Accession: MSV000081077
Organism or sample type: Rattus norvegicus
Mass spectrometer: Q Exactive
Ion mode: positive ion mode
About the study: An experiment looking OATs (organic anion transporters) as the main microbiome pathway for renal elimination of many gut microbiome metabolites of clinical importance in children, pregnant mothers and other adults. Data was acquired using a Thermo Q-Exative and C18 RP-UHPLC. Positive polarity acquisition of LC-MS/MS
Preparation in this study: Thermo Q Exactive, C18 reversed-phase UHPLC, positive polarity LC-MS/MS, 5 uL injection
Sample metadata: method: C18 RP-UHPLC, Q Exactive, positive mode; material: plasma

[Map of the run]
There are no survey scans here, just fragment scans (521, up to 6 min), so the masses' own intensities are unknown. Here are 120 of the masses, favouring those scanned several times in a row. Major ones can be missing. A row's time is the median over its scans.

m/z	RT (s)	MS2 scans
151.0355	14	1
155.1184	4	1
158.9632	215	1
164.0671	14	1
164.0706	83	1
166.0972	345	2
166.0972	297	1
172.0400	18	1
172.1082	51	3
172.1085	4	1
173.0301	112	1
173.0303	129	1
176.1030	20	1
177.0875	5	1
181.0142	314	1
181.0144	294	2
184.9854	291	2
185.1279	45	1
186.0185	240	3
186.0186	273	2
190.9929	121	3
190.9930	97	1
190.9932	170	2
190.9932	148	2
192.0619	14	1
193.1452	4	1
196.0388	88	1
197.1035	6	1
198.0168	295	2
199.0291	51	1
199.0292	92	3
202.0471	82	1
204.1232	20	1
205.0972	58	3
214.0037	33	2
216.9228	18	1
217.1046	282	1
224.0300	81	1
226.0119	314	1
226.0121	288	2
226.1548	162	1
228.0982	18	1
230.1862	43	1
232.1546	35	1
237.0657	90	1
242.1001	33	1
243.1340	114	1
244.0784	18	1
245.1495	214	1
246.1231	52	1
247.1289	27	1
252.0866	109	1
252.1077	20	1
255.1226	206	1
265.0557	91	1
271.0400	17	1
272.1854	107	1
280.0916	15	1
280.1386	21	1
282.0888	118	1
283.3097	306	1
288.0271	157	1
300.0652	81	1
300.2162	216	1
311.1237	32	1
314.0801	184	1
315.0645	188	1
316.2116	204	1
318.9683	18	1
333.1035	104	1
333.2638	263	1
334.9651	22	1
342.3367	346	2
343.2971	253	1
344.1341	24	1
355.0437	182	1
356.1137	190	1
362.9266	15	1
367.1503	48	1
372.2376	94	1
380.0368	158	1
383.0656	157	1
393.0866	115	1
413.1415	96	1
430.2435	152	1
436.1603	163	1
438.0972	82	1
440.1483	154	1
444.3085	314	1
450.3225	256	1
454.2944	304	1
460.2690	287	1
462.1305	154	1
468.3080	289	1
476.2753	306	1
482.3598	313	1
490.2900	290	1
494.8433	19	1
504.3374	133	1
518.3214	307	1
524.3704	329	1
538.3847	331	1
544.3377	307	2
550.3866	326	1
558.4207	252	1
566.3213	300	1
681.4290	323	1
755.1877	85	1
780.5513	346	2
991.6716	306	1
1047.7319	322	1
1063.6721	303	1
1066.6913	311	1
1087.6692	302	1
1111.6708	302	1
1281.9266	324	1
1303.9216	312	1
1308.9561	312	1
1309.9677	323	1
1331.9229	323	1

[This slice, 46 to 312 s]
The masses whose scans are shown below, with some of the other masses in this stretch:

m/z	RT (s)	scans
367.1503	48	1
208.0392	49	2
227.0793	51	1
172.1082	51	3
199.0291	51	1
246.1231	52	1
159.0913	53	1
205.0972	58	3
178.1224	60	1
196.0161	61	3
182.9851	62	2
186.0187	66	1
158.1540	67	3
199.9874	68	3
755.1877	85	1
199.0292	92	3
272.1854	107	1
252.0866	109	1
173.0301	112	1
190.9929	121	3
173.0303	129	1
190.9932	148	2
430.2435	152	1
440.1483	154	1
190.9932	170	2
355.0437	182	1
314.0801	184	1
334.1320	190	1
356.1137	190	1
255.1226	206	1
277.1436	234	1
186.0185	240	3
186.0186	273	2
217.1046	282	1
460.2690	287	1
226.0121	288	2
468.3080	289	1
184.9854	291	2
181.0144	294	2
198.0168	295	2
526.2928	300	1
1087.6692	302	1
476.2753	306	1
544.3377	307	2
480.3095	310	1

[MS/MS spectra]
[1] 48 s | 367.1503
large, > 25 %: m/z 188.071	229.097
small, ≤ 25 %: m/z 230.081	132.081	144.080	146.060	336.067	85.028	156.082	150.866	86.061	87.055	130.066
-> C17H23N2O7+; most likely C17H22N2O7 as [M+H]+. No structure assigned.
Peak assignments: 85.028 = C4H5O2+; 87.055 = C3H7N2O+; 130.066 = C9H8N+; 132.081 = C9H10N+; 144.080 = C10H10N+; 146.060 = C9H8NO+; 156.082 = C11H10N+; 188.071 = C11H10NO2+ (C6H13NO5 lost); 229.097 = C13H13N2O2+ (C4H10O5 lost); 230.081 = C13H12NO3+ (C4H11NO4 lost)
Chance of each structure for C17H22N2O7 [M+H]+: Tryptophan 2-C-mannoside, NC(Cc1c(C2OC(CO)C(O)C(O)C2O)[nH]c2ccccc12)C(=O)O, p=0.11; 1-beta-D-Glucopyranosyl-L-tryptophan, NC(Cc1cn(C2OC(CO)C(O)C(O)C2O)c2ccccc12)C(=O)O, p=0.06; other, p=0.83

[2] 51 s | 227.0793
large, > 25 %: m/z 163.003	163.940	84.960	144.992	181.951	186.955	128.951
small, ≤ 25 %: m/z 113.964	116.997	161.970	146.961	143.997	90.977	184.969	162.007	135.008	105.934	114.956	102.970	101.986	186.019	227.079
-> Tentative composition C11H12N2NaO2+. Another ion of the same compound would help confirm this. Some main peaks are unassigned, so the spectrum may be mixed.

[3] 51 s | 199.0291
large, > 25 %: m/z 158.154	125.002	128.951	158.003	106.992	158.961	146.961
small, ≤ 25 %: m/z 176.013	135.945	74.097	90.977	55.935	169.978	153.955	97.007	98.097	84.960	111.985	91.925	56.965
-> Reads as iron adduct ion (FeC7H13NO2+).

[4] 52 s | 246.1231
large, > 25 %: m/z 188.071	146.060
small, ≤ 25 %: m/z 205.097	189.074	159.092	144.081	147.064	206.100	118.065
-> C13H16N3O2+; most likely C13H15N3O2 as [M+H]+. No structure assigned. Class: Carboxylic acids and derivatives.
Peak assignments: 144.081 = C10H10N+ (C3H6N2O2 lost); 146.060 = C9H8NO+ (C4H8N2O lost); 159.092 = C10H11N2+ (C3H5NO2 lost); 188.071 = C11H10NO2+ (C2H6N2 lost); 205.097 = C11H13N2O2+ (C2H3N lost)
Chance of each structure for C13H15N3O2 [M+H]+: C=C(N)NC(Cc1c[nH]c2ccccc12)C(=O)O (in silico), p=0.14; other, p=0.86

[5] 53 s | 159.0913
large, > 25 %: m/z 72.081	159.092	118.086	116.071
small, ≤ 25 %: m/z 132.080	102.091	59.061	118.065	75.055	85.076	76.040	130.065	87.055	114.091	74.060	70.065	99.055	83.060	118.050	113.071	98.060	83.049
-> Tentative composition C10H11N2+.

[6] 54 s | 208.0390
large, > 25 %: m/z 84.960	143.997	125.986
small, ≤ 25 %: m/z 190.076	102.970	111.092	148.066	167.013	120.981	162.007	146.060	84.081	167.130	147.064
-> Reads as calcium adduct ion (CaC7H10N3O2+).

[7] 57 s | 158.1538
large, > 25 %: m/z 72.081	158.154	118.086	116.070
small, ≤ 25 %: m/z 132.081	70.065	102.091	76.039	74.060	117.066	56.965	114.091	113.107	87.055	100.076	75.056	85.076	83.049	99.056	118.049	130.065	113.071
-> C9H20NO+; most likely C9H19NO as [M+H]+. No structure assigned.
Peak assignments: 70.065 = C4H8N+ (C5H12O lost); 72.081 = C4H10N+ (C5H10O lost); 74.060 = C3H8NO+ (C6H12 lost); 83.049 = C5H7O+; 100.076 = C5H10NO+ (C4H10 lost); 102.091 = C5H12NO+ (C4H8 lost); 114.091 = C6H12NO+ (C3H8 lost); 158.154 = C9H20NO+ (precursor)

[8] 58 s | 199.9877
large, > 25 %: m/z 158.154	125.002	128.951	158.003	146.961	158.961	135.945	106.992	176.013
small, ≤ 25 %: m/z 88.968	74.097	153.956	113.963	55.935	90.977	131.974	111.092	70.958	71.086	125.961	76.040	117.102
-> Reads as iron adduct ion (FeC5H8N2O3+).

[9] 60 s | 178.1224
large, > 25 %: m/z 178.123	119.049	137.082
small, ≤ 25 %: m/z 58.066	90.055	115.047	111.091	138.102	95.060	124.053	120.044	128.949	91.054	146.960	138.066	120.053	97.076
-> The ion is C11H16NO+.

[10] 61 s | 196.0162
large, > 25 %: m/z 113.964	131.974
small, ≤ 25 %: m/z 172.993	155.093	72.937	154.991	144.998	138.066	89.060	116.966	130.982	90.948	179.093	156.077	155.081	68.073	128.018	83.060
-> Likely inorganic or metal-containing ion.

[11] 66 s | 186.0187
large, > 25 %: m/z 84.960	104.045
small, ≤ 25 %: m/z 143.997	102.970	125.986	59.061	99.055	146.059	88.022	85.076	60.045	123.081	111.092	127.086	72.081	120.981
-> Not annotated.

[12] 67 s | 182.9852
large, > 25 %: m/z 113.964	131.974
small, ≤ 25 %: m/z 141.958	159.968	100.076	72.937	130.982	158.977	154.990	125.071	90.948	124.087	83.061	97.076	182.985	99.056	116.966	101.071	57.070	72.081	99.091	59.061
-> Likely inorganic or metal-containing ion.

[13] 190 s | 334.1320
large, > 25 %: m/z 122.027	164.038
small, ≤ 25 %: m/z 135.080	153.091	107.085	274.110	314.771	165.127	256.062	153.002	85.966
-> C14H24NO6S+; most likely C14H23NO6S as [M+H]+. No structure assigned. Class: Carboxylic acids and derivatives.
Peak assignments: 107.085 = C8H11+; 122.027 = C3H8NO2S+; 135.080 = C9H11O+ (C5H13NO5S lost); 153.091 = C9H13O2+ (C5H11NO4S lost); 164.038 = C5H10NO3S+ (C9H14O3 lost); 165.127 = C11H17O+ (C3H7NO5S lost); 274.110 = C12H20NO4S+ (C2H4O2 lost)
Chance of each structure for C14H23NO6S [M+H]+: CC(=O)NC(CSC1CC(=O)OC1CCCCCO)C(=O)O, p=0.08; CCCCC(O)C1OC(=O)CC1SCC(NC(C)=O)C(=O)O (in silico), p=0.03; other, p=0.89

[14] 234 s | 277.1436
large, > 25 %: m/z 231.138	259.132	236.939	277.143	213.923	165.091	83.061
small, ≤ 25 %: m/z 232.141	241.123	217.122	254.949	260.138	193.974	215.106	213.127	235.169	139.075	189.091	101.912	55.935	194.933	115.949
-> The ion is C16H21O4+.
Peak assignments: 139.075 = C8H11O2+ (C8H10O2 lost); 165.091 = C10H13O2+ (C6H8O2 lost); 189.091 = C12H13O2+ (C4H8O2 lost); 213.127 = C15H17O+ (CH2O2 + H2O lost); 215.106 = C14H15O2+ (C2H6O2 lost); 217.122 = C14H17O2+ (C2H4O2 lost); 231.138 = C15H19O2+ (CH2O2 lost); 241.123 = C16H17O2+ (2 H2O lost); 259.132 = C16H19O3+ (H2O lost); 277.143 = C16H21O4+ (precursor)
Chance of each structure for C16H20O4 [M+H]+: CC(=CCC1=C(C)C(=O)C(C)=C(C)C1=O)CCC(=O)O, p=0.09; Cc1c(C)c(O)c(C=CC2(C)CCC(=O)O2)c(C)c1O, p=0.06; other, p=0.85

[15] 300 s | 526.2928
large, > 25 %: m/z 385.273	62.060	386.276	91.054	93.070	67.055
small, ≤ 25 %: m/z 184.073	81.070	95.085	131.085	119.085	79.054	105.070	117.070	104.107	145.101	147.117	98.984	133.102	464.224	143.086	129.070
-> The ion is C27H45NO7P+.
Peak assignments: 62.060 = C2H8NO+; 67.055 = C5H7+; 79.054 = C6H7+; 81.070 = C6H9+; 91.054 = C7H7+; 93.070 = C7H9+; 95.085 = C7H11+; 98.984 = H4O4P+; 104.107 = C5H14NO+; 105.070 = C8H9+; 117.070 = C9H9+; 119.085 = C9H11+; 129.070 = C10H9+; 131.085 = C10H11+; 133.102 = C10H13+; 143.086 = C11H11+; 145.101 = C11H13+; 147.117 = C11H15+; 184.073 = C5H15NO4P+; 385.273 = C25H37O3+ (C2H8NO4P lost)

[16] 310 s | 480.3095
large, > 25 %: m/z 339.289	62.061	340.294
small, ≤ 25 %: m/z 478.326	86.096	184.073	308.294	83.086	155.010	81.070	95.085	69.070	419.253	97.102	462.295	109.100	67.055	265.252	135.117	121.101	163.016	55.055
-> The ion is C23H47NO7P+.
Peak assignments: 62.061 = C2H8NO+; 69.070 = C5H9+; 81.070 = C6H9+; 83.086 = C6H11+; 86.096 = C5H12N+; 95.085 = C7H11+; 155.010 = C3H8O5P+; 184.073 = C5H15NO4P+; 308.294 = C20H38NO+ (C3H9O6P lost); 339.289 = C21H39O3+ (C2H8NO4P lost)

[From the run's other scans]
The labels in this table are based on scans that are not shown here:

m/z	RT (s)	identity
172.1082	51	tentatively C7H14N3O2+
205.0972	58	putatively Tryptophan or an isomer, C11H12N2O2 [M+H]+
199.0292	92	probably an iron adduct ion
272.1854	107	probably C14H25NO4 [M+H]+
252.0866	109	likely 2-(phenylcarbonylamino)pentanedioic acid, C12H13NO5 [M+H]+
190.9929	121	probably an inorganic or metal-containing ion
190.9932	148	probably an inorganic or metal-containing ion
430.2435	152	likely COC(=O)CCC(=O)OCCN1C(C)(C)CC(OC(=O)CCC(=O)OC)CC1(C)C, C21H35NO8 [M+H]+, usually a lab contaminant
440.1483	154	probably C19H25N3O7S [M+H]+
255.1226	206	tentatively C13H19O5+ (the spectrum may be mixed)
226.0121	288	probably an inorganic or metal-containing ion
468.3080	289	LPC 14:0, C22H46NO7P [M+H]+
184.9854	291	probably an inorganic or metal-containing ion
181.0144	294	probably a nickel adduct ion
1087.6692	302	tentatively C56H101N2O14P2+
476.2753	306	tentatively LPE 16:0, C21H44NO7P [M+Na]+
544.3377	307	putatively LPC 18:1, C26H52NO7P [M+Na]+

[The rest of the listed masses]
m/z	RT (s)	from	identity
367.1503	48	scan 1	probably C17H22N2O7 [M+H]+
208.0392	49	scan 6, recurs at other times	probably a calcium adduct ion (perhaps background, or a peak's tail)
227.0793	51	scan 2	tentatively C11H12N2NaO2+ (the spectrum may be mixed)
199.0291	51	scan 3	probably an iron adduct ion
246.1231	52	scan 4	probably C13H15N3O2 [M+H]+
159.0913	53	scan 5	tentatively C10H11N2+
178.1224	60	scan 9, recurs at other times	probably C11H16NO+ (perhaps background, or a peak's tail)
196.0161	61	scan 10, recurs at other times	probably an inorganic or metal-containing ion (perhaps background, or a peak's tail)
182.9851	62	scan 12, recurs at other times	probably an inorganic or metal-containing ion (perhaps background, or a peak's tail)
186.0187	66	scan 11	not assigned
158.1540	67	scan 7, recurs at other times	probably C9H19NO [M+H]+ (perhaps background, or a peak's tail)
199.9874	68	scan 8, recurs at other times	probably an iron adduct ion (perhaps background, or a peak's tail)
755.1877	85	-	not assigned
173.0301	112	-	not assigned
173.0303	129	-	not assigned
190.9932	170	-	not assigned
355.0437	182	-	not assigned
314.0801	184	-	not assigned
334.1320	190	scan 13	probably C14H23NO6S [M+H]+
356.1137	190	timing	probably [M+Na]+ of the molecule that gives 334.1320 (C14H23NO6S)
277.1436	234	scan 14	C16H21O4+
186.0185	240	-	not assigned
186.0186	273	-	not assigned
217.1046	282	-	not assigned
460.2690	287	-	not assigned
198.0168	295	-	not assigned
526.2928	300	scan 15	C27H45NO7P+
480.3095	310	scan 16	C23H47NO7P+

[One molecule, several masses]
- At 190 s, 2 masses probably come from one molecule, C14H23NO6S: 334.1320 [M+H]+ and 356.1137 [M+Na]+.